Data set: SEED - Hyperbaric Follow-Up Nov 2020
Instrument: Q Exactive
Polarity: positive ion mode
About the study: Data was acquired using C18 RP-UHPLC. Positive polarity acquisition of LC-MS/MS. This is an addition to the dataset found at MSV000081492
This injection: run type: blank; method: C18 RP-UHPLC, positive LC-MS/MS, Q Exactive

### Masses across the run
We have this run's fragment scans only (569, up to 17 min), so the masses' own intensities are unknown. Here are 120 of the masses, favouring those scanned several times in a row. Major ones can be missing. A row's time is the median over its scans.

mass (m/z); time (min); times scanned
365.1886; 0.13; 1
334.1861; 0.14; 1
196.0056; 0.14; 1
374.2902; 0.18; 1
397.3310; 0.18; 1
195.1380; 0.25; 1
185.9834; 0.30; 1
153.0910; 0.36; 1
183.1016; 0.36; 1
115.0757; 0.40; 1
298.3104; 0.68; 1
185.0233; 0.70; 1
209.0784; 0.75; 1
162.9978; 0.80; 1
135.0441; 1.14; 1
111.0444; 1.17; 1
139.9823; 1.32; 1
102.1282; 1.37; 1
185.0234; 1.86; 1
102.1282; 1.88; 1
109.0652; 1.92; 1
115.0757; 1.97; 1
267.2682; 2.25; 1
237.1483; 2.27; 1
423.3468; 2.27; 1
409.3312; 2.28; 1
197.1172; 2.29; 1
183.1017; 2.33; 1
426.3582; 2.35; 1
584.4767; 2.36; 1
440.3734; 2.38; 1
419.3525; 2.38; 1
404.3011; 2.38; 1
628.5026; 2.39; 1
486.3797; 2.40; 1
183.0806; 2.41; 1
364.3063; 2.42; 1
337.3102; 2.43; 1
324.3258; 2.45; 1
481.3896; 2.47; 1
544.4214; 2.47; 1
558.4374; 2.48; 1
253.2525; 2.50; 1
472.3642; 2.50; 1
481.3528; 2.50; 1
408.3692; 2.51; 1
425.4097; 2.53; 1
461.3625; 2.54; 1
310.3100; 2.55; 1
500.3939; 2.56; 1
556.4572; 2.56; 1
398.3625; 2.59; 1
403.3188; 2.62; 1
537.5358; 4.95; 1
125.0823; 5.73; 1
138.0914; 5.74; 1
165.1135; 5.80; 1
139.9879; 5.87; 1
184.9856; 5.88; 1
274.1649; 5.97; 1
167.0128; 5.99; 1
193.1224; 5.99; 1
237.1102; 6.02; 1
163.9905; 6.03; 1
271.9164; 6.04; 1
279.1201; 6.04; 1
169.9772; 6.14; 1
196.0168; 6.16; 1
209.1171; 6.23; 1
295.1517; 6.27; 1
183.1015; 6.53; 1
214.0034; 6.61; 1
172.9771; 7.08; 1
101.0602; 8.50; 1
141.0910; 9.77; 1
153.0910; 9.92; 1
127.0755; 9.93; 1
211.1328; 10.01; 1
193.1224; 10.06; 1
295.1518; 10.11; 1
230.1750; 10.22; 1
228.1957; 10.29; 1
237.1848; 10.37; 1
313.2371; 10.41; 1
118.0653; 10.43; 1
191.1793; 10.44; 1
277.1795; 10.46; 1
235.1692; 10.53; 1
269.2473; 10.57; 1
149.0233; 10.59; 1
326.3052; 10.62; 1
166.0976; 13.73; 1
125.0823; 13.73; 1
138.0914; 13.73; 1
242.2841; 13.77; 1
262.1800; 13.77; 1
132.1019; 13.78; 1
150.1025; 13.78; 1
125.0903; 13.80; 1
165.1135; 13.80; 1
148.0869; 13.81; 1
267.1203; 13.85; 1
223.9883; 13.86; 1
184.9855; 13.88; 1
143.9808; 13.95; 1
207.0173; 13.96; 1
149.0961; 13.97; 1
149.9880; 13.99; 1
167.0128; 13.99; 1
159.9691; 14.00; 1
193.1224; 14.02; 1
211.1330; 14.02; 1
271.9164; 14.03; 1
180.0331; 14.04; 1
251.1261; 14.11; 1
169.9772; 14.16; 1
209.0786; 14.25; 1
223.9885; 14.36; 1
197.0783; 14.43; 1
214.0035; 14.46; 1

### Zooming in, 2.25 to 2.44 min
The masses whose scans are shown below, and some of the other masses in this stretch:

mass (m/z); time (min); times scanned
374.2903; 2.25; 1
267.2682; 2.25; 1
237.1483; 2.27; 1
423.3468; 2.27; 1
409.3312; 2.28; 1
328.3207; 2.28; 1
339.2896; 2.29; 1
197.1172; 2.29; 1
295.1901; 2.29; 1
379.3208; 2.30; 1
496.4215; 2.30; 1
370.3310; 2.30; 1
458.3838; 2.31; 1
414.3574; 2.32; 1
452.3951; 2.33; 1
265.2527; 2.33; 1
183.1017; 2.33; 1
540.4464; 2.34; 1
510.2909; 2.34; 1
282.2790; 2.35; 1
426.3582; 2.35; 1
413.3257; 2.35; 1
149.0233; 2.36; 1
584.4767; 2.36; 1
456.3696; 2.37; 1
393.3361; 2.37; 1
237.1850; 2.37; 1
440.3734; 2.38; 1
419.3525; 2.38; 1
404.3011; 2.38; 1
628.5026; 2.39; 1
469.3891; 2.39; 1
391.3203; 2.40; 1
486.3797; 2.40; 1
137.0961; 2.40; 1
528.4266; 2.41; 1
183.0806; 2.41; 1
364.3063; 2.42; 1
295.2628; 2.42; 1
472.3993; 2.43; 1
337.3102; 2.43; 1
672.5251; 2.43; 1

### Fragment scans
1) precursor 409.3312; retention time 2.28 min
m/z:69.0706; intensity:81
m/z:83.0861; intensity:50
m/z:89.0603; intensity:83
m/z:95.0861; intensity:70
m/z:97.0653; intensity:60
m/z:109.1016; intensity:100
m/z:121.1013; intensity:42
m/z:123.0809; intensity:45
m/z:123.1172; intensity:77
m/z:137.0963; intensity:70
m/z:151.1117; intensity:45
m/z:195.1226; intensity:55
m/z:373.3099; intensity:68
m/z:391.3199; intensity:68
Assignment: The ion is C25H45O4+.
Annotated peaks: 373.3099: C25H41O2+; 151.1117: C10H15O+; 137.0963: C9H13O+; 123.1172: C9H15+; 121.1013: C9H13+; 109.1016: C8H13+; 97.0653: C6H9O+; 95.0861: C7H11+; 83.0861: C6H11+; 69.0706: C5H9+

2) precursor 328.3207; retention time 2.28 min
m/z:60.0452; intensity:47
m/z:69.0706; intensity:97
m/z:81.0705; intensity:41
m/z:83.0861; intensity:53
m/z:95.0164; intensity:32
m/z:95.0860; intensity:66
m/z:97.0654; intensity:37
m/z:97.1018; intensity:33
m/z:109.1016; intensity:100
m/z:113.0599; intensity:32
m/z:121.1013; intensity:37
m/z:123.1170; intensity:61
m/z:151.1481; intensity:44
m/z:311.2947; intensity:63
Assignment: The ion is C20H42NO2+.
Annotated peaks: 311.2947: C20H39O2+; 151.1481: C11H19+; 123.1170: C9H15+; 121.1013: C9H13+; 113.0599: C6H9O2+; 109.1016: C8H13+; 97.1018: C7H13+; 97.0654: C6H9O+; 95.0860: C7H11+; 83.0861: C6H11+; 81.0705: C6H9+; 69.0706: C5H9+

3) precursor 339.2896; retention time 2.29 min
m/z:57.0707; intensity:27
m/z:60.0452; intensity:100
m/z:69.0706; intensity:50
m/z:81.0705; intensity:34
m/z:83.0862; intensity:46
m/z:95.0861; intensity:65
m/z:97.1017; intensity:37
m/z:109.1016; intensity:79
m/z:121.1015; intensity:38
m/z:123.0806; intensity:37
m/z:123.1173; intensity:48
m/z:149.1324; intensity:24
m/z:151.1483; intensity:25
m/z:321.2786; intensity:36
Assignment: The ion is C21H39O3+.
Annotated peaks: 321.2786: C21H37O2+; 151.1483: C11H19+; 149.1324: C11H17+; 123.1173: C9H15+; 121.1015: C9H13+; 109.1016: C8H13+; 97.1017: C7H13+; 95.0861: C7H11+; 83.0862: C6H11+; 81.0705: C6H9+; 69.0706: C5H9+; 57.0707: C4H9+

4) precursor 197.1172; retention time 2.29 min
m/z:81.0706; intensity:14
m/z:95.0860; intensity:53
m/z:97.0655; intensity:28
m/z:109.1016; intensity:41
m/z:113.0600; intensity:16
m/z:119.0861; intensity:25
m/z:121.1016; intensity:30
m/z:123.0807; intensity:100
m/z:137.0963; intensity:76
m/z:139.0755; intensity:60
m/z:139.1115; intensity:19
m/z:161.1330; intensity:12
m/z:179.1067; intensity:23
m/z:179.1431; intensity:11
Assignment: The ion is C11H17O3+.
Annotated peaks: 179.1067: C11H15O2+; 139.1115: C9H15O+; 139.0755: C8H11O2+; 137.0963: C9H13O+; 121.1016: C9H13+; 119.0861: C9H11+; 113.0600: C6H9O2+; 109.1016: C8H13+; 97.0655: C6H9O+; 95.0860: C7H11+; 81.0706: C6H9+

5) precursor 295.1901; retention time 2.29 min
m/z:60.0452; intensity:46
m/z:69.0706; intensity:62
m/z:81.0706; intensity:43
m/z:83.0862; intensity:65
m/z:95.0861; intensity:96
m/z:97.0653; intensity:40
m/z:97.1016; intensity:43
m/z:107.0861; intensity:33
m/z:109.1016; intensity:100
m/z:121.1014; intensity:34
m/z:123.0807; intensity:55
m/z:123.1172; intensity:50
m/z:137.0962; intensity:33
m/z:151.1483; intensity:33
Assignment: Best ion formula, uncertain: C17H27O4+.
Annotated peaks: 151.1483: C11H19+; 137.0962: C9H13O+; 123.1172: C9H15+; 121.1014: C9H13+; 109.1016: C8H13+; 107.0861: C8H11+; 97.1016: C7H13+; 97.0653: C6H9O+; 95.0861: C7H11+; 83.0862: C6H11+; 81.0706: C6H9+; 69.0706: C5H9+

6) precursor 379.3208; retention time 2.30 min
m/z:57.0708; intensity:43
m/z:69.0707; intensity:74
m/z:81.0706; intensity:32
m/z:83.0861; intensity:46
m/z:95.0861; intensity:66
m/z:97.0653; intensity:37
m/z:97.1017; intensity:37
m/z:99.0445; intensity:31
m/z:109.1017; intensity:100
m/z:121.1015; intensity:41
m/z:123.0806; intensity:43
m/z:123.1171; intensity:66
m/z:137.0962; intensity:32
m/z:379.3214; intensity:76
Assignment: Best ion formula, uncertain: C24H43O3+.
Annotated peaks: 379.3214: C24H43O3+ precursor; 137.0962: C9H13O+; 123.1171: C9H15+; 121.1015: C9H13+; 109.1017: C8H13+; 99.0445: C5H7O2+; 97.1017: C7H13+; 97.0653: C6H9O+; 95.0861: C7H11+; 83.0861: C6H11+; 81.0706: C6H9+; 69.0707: C5H9+; 57.0708: C4H9+

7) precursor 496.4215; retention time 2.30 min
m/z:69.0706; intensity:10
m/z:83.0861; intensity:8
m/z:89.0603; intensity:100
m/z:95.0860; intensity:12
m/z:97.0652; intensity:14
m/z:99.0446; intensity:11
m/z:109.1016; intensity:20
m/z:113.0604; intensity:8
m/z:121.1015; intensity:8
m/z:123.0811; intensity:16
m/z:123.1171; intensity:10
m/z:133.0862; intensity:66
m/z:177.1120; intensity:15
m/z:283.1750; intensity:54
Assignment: Best ion formula, uncertain: C26H58NO7+.
Candidates for C26H54O7 [M+NH4]+, with the chance of each: 3,6,9,12,15,18-Hexaoxadotriacontan-1-ol, CCCCCCCCCCCCCCOCCOCCOCCOCCOCCOCCO 41%; other 59%
Annotated peaks: 283.1750: C12H27O7+; 123.1171: C9H15+; 121.1015: C9H13+; 113.0604: C6H9O2+; 109.1016: C8H13+; 99.0446: C5H7O2+; 97.0652: C6H9O+; 95.0860: C7H11+; 83.0861: C6H11+; 69.0706: C5H9+

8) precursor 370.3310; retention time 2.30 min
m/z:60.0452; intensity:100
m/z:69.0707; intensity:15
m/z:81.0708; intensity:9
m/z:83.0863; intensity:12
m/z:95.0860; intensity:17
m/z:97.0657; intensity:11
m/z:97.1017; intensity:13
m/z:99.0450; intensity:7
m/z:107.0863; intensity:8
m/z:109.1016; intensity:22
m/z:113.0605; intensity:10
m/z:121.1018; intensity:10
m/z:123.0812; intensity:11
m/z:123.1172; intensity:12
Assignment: Best ion formula, uncertain: C22H44NO3+.
Annotated peaks: 123.1172: C9H15+; 121.1018: C9H13+; 113.0605: C6H9O2+; 109.1016: C8H13+; 107.0863: C8H11+; 99.0450: C5H7O2+; 97.1017: C7H13+; 97.0657: C6H9O+; 95.0860: C7H11+; 83.0863: C6H11+; 81.0708: C6H9+; 69.0707: C5H9+; 60.0452: C2H6NO+

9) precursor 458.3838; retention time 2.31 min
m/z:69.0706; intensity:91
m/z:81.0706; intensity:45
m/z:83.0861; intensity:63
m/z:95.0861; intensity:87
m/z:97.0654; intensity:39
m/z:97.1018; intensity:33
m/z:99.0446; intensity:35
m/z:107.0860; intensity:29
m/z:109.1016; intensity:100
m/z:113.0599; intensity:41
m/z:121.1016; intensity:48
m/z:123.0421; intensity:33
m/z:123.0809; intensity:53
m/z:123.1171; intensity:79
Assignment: C26H52NO5+; most likely C26H48O5 as [M+NH4]+. No structure assigned.
Annotated peaks: 123.1171: C9H15+; 121.1016: C9H13+; 113.0599: C6H9O2+; 109.1016: C8H13+; 107.0860: C8H11+; 99.0446: C5H7O2+; 97.1018: C7H13+; 97.0654: C6H9O+; 95.0861: C7H11+; 83.0861: C6H11+; 81.0706: C6H9+; 69.0706: C5H9+

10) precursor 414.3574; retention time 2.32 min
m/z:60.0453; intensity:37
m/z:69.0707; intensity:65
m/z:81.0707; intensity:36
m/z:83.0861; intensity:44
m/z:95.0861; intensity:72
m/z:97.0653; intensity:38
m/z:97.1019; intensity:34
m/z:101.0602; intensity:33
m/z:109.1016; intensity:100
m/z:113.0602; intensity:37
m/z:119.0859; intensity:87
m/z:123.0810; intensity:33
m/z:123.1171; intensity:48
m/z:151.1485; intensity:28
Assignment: The ion is C24H48NO4+.
Annotated peaks: 151.1485: C11H19+; 123.1171: C9H15+; 119.0859: C9H11+; 113.0602: C6H9O2+; 109.1016: C8H13+; 101.0602: C5H9O2+; 97.1019: C7H13+; 97.0653: C6H9O+; 95.0861: C7H11+; 83.0861: C6H11+; 81.0707: C6H9+; 69.0707: C5H9+

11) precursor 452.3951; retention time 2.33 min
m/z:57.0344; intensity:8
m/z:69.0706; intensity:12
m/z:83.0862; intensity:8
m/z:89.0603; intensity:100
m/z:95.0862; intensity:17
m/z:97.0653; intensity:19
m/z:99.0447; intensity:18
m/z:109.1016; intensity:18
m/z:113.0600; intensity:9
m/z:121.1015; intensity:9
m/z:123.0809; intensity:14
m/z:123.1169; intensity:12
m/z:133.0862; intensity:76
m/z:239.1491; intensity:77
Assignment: Best ion formula, uncertain: C24H54NO6+. The call may need more than this one scan.
Annotated peaks: 239.1491: C10H23O6+; 123.1169: C9H15+; 121.1015: C9H13+; 113.0600: C6H9O2+; 109.1016: C8H13+; 99.0447: C5H7O2+; 97.0653: C6H9O+; 95.0862: C7H11+; 83.0862: C6H11+; 69.0706: C5H9+; 57.0344: C3H5O+

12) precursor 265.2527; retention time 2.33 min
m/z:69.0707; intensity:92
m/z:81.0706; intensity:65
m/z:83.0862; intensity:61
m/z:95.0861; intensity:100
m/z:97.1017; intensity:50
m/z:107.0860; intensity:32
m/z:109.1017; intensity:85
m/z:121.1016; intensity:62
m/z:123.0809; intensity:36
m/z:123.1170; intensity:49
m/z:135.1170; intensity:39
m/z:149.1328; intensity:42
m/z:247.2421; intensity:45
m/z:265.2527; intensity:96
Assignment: The ion is C18H33O+.
Annotated peaks: 265.2527: C18H33O+ precursor; 247.2421: C18H31+; 149.1328: C11H17+; 135.1170: C10H15+; 123.1170: C9H15+; 121.1016: C9H13+; 109.1017: C8H13+; 107.0860: C8H11+; 97.1017: C7H13+; 95.0861: C7H11+; 83.0862: C6H11+; 81.0706: C6H9+; 69.0707: C5H9+

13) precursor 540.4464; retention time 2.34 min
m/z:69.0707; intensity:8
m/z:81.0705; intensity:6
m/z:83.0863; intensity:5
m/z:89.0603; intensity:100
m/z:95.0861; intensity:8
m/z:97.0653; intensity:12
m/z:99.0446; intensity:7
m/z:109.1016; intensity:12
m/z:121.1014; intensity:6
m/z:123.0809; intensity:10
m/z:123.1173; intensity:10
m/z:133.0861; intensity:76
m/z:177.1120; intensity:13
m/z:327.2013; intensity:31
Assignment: [M+NH4]+ of C28H58O8; a weak lead is CCCCCCCCCCCCCCOCCOCCOCCOCCOCCOCCOCCO or something close to it.
Annotated peaks: 327.2013: C14H31O8+; 123.1173: C9H15+; 121.1014: C9H13+; 109.1016: C8H13+; 99.0446: C5H7O2+; 97.0653: C6H9O+; 95.0861: C7H11+; 83.0863: C6H11+; 81.0705: C6H9+; 69.0707: C5H9+

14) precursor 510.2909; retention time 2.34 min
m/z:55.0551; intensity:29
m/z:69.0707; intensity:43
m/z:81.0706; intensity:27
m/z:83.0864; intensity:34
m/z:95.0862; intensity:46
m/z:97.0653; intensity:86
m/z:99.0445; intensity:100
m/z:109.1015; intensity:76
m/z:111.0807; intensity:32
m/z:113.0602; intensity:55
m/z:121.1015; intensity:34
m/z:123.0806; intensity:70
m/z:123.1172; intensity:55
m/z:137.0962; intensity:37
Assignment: Candidate ion formulas, none certain: C23H44NO11+, score 0.68. If right, neutral C23H40O11, [M+NH4]+. Assuming C23H44NO11+: peaks explained: 137.0962 C9H13O+, 123.1172 C9H15+, 121.1015 C9H13+, 113.0602 C6H9O2+, 111.0807 C7H11O+, 109.1015 C8H13+, 99.0445 C5H7O2+, 97.0653 C6H9O+, 95.0862 C7H11+, 83.0864 C6H11+, 81.0706 C6H9+, 69.0707 C5H9+, 55.0551 C4H7+. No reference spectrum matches.

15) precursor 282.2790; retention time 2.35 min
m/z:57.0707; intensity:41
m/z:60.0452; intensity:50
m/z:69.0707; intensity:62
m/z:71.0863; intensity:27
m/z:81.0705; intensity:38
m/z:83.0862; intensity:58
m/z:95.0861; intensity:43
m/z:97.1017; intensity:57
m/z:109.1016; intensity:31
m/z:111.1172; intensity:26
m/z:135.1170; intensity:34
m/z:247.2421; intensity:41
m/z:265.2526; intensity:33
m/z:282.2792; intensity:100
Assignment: C18H36NO+; most likely C18H35NO as [M+H]+. No structure assigned.
Annotated peaks: 282.2792: C18H36NO+ precursor; 265.2526: C18H33O+; 247.2421: C18H31+; 135.1170: C10H15+; 111.1172: C8H15+; 109.1016: C8H13+; 97.1017: C7H13+; 95.0861: C7H11+; 83.0862: C6H11+; 81.0705: C6H9+; 71.0863: C5H11+; 69.0707: C5H9+; 60.0452: C2H6NO+; 57.0707: C4H9+

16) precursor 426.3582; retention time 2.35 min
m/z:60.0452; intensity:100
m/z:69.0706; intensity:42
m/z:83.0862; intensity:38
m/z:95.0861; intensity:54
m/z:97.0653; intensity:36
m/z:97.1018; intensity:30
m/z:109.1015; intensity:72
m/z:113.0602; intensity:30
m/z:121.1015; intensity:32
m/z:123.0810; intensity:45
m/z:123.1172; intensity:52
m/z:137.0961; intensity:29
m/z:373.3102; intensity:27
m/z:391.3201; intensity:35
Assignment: The ion is C25H48NO4+.
Annotated peaks: 373.3102: C25H41O2+; 137.0961: C9H13O+; 123.1172: C9H15+; 121.1015: C9H13+; 113.0602: C6H9O2+; 109.1015: C8H13+; 97.1018: C7H13+; 97.0653: C6H9O+; 95.0861: C7H11+; 83.0862: C6H11+; 69.0706: C5H9+

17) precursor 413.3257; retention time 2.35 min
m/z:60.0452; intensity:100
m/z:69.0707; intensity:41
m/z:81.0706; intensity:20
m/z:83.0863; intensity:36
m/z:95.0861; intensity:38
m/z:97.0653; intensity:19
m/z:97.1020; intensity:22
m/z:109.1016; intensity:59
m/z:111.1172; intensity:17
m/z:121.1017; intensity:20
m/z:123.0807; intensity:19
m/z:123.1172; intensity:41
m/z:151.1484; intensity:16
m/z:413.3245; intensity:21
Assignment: Fragments with one fitting formula: 151.1484 C11H19+, 123.1172 C9H15+, 121.1017 C9H13+, 111.1172 C8H15+, 109.1016 C8H13+, 97.0653 C6H9O+, 95.0861 C7H11+, 83.0863 C6H11+. No formula scored well. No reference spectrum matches.

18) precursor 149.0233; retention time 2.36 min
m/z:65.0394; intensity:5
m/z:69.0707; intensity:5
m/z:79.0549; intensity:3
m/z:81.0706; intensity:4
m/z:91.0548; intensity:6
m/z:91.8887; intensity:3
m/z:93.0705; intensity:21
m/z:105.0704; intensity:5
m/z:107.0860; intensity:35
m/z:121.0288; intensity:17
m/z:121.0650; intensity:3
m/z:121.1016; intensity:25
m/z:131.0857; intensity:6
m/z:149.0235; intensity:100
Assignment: The ion is C8H5O3+.

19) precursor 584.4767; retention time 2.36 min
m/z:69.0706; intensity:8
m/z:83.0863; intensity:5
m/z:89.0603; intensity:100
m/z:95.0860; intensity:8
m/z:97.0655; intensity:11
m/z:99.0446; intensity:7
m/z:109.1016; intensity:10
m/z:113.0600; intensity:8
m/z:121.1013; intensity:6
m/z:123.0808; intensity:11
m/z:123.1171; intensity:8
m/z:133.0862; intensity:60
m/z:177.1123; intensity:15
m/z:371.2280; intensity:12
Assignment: Fragments with one fitting formula: 133.0862 C6H13O3+, 123.1171 C9H15+, 121.1013 C9H13+, 113.0600 C6H9O2+, 109.1016 C8H13+, 99.0446 C5H7O2+, 97.0655 C6H9O+, 95.0860 C7H11+, 89.0603 C4H9O2+. Possible markers: 133.0862 (polyethylene glycol unit), 89.0603 (polyethylene glycol unit). No formula scored well. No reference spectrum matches.

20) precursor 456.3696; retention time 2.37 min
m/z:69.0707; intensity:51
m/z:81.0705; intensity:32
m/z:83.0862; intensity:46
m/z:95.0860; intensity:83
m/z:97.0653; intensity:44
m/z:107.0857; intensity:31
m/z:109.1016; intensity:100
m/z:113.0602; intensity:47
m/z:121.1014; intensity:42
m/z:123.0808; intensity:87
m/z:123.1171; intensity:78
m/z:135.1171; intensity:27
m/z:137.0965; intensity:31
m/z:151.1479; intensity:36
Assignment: C26H50NO5+; most likely C26H46O5 as [M+NH4]+. No structure assigned.
Annotated peaks: 151.1479: C11H19+; 137.0965: C9H13O+; 135.1171: C10H15+; 123.1171: C9H15+; 121.1014: C9H13+; 113.0602: C6H9O2+; 109.1016: C8H13+; 107.0857: C8H11+; 97.0653: C6H9O+; 95.0860: C7H11+; 83.0862: C6H11+; 81.0705: C6H9+; 69.0707: C5H9+

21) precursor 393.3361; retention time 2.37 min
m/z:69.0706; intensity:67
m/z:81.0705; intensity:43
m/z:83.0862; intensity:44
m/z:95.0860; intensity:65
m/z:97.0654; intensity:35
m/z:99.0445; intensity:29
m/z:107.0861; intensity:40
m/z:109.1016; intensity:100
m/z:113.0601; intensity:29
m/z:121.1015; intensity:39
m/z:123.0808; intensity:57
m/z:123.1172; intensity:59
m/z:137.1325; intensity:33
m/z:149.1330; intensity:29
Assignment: Best ion formula, uncertain: C25H45O3+.
Annotated peaks: 149.1330: C11H17+; 137.1325: C10H17+; 123.1172: C9H15+; 121.1015: C9H13+; 113.0601: C6H9O2+; 109.1016: C8H13+; 107.0861: C8H11+; 99.0445: C5H7O2+; 97.0654: C6H9O+; 95.0860: C7H11+; 83.0862: C6H11+; 81.0705: C6H9+; 69.0706: C5H9+

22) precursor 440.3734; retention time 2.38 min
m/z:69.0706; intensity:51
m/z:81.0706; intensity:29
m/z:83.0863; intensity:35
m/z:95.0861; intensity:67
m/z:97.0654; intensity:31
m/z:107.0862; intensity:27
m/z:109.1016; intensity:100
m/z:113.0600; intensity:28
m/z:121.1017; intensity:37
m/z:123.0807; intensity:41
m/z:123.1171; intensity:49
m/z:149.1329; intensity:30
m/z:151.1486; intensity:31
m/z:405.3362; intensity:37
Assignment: C26H50NO4+; most likely C26H46O4 as [M+NH4]+. No structure assigned.
Annotated peaks: 405.3362: C26H45O3+; 151.1486: C11H19+; 149.1329: C11H17+; 123.1171: C9H15+; 121.1017: C9H13+; 113.0600: C6H9O2+; 109.1016: C8H13+; 107.0862: C8H11+; 97.0654: C6H9O+; 95.0861: C7H11+; 83.0863: C6H11+; 81.0706: C6H9+; 69.0706: C5H9+

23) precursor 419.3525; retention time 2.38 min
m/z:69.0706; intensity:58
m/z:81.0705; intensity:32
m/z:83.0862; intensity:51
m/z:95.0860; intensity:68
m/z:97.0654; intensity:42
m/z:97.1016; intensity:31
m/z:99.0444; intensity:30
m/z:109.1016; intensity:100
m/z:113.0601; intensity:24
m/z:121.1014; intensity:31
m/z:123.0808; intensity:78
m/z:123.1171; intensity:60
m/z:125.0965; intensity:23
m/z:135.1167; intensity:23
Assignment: The ion is C27H47O3+.
Annotated peaks: 135.1167: C10H15+; 125.0965: C8H13O+; 123.1171: C9H15+; 121.1014: C9H13+; 113.0601: C6H9O2+; 109.1016: C8H13+; 99.0444: C5H7O2+; 97.1016: C7H13+; 97.0654: C6H9O+; 95.0860: C7H11+; 83.0862: C6H11+; 81.0705: C6H9+; 69.0706: C5H9+

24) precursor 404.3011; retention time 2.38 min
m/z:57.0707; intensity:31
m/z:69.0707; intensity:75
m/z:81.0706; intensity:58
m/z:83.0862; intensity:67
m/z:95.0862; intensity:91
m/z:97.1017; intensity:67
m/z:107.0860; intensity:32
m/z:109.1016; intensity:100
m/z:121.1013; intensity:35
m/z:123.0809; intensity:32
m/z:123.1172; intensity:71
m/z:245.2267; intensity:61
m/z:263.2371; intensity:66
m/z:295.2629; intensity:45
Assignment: C21H42NO6+; most likely C21H38O6 as [M+NH4]+. No structure assigned.
Annotated peaks: 263.2371: C18H31O+; 245.2267: C18H29+; 123.1172: C9H15+; 121.1013: C9H13+; 109.1016: C8H13+; 107.0860: C8H11+; 97.1017: C7H13+; 95.0862: C7H11+; 83.0862: C6H11+; 81.0706: C6H9+; 69.0707: C5H9+; 57.0707: C4H9+

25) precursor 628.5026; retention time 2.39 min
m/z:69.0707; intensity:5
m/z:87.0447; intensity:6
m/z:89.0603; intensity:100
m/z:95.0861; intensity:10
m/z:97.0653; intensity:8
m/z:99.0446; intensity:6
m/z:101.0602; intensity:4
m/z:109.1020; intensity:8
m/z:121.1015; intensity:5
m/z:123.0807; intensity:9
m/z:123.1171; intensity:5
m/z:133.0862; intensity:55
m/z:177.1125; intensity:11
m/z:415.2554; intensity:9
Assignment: [M+NH4]+ of C32H66O10; a weak lead is CCCCCCCCCCCCCCOCCOCCOCCOCCOCCOCCOCCOCCOCCO or something close to it. Likely class: Organooxygen compounds.
Annotated peaks: 415.2554: C18H39O10+; 177.1125: C8H17O4+; 133.0862: C6H13O3+; 123.1171: C9H15+; 121.1015: C9H13+; 109.1020: C8H13+; 101.0602: C5H9O2+; 99.0446: C5H7O2+; 97.0653: C6H9O+; 95.0861: C7H11+; 89.0603: C4H9O2+; 87.0447: C4H7O2+; 69.0707: C5H9+

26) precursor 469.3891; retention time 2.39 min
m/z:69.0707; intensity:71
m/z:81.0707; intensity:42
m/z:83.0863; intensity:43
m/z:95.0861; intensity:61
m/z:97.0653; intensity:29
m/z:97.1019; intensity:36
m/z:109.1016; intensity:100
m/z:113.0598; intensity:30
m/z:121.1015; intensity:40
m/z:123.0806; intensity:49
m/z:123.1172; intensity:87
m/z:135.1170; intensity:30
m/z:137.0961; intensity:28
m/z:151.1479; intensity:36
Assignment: Fragments with one fitting formula: 137.0961 C9H13O+, 135.1170 C10H15+, 123.1172 C9H15+, 121.1015 C9H13+, 113.0598 C6H9O2+, 109.1016 C8H13+, 97.1019 C7H13+, 97.0653 C6H9O+, 95.0861 C7H11+, 83.0863 C6H11+. No formula scored well. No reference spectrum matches.

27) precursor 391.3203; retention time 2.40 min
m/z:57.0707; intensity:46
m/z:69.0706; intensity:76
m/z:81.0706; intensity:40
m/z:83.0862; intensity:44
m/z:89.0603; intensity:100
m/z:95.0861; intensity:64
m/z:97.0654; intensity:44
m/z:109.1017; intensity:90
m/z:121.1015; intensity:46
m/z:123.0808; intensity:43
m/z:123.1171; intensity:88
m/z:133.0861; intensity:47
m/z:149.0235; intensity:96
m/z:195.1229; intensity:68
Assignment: Fragments with one fitting formula: 133.0861 C6H13O3+, 123.1171 C9H15+, 121.1015 C9H13+, 109.1017 C8H13+, 97.0654 C6H9O+, 95.0861 C7H11+, 89.0603 C4H9O2+, 83.0862 C6H11+. Possible markers: 133.0861 (polyethylene glycol unit), 89.0603 (polyethylene glycol unit). No formula scored well. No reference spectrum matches.

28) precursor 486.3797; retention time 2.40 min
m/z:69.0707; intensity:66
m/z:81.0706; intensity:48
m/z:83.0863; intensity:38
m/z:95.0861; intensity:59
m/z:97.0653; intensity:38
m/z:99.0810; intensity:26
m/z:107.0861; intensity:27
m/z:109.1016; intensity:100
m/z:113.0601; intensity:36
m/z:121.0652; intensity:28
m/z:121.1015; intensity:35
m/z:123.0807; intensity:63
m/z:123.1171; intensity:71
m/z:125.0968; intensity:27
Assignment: C27H52NO6+; most likely C27H48O6 as [M+NH4]+. No structure assigned.
Annotated peaks: 125.0968: C8H13O+; 123.1171: C9H15+; 121.1015: C9H13+; 121.0652: C8H9O+; 113.0601: C6H9O2+; 109.1016: C8H13+; 107.0861: C8H11+; 99.0810: C6H11O+; 97.0653: C6H9O+; 95.0861: C7H11+; 83.0863: C6H11+; 81.0706: C6H9+; 69.0707: C5H9+

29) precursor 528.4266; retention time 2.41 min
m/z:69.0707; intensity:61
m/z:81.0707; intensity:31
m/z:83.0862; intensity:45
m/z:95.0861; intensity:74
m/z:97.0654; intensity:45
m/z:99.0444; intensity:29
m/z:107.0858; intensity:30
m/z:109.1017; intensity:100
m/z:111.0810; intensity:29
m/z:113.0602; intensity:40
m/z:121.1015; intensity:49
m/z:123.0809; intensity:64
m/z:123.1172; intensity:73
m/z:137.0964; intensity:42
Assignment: C30H58NO6+; most likely C30H54O6 as [M+NH4]+. No structure assigned.
Annotated peaks: 137.0964: C9H13O+; 123.1172: C9H15+; 121.1015: C9H13+; 113.0602: C6H9O2+; 111.0810: C7H11O+; 109.1017: C8H13+; 107.0858: C8H11+; 99.0444: C5H7O2+; 97.0654: C6H9O+; 95.0861: C7H11+; 83.0862: C6H11+; 81.0707: C6H9+; 69.0707: C5H9+

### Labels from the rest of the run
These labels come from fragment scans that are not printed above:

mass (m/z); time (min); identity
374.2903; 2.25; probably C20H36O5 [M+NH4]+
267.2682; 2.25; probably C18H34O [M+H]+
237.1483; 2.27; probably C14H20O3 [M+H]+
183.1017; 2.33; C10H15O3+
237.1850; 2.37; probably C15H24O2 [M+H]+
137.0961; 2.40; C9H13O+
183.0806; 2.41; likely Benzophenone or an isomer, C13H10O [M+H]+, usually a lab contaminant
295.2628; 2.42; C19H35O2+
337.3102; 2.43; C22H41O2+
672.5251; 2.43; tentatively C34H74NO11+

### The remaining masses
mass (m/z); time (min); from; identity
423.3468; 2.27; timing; probably [M+H-H2O]+ of the molecule that gives 458.3838 (C26H48O5)
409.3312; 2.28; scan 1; C25H45O4+
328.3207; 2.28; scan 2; C20H42NO2+
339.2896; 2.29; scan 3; C21H39O3+
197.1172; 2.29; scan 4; C11H17O3+
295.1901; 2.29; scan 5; tentatively C17H27O4+
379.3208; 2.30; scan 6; tentatively C24H43O3+
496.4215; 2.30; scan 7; tentatively C26H58NO7+
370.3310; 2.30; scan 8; tentatively C22H44NO3+
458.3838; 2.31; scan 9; probably C26H48O5 [M+NH4]+
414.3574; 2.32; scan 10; C24H48NO4+
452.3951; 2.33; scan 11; tentatively C24H54NO6+
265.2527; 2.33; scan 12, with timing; probably [M+H-NH3]+ of the molecule that gives 282.2790 (C18H35NO)
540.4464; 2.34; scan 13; tentatively CCCCCCCCCCCCCCOCCOCCOCCOCCOCCOCCOCCO or an isomer, C28H58O8 [M+NH4]+, usually a lab contaminant
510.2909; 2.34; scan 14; unknown
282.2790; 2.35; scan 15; probably C18H35NO [M+H]+
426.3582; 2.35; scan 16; C25H48NO4+
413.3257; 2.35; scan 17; unknown
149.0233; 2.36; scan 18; probably C8H5O3+
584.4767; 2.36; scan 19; unknown
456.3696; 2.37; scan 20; probably C26H46O5 [M+NH4]+
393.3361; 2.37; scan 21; tentatively C25H45O3+
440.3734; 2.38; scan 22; probably C26H46O4 [M+NH4]+
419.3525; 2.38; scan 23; C27H47O3+
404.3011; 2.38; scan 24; probably C21H38O6 [M+NH4]+
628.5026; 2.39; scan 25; tentatively CCCCCCCCCCCCCCOCCOCCOCCOCCOCCOCCOCCOCCOCCO or an isomer, C32H66O10 [M+NH4]+, usually a lab contaminant
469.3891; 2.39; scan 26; unknown
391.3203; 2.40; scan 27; unknown
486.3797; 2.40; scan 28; probably C27H48O6 [M+NH4]+
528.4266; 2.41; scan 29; probably C30H54O6 [M+NH4]+
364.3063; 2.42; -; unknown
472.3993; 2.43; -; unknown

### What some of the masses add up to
- At 2.31 min, 2 masses probably come from one molecule, C26H48O5: 458.3838 [M+NH4]+ and 423.3468 [M+H-H2O]+.
- At 2.35 min, 2 masses probably come from one molecule, C18H35NO: 282.2790 [M+H]+ and 265.2527 [M+H-NH3]+.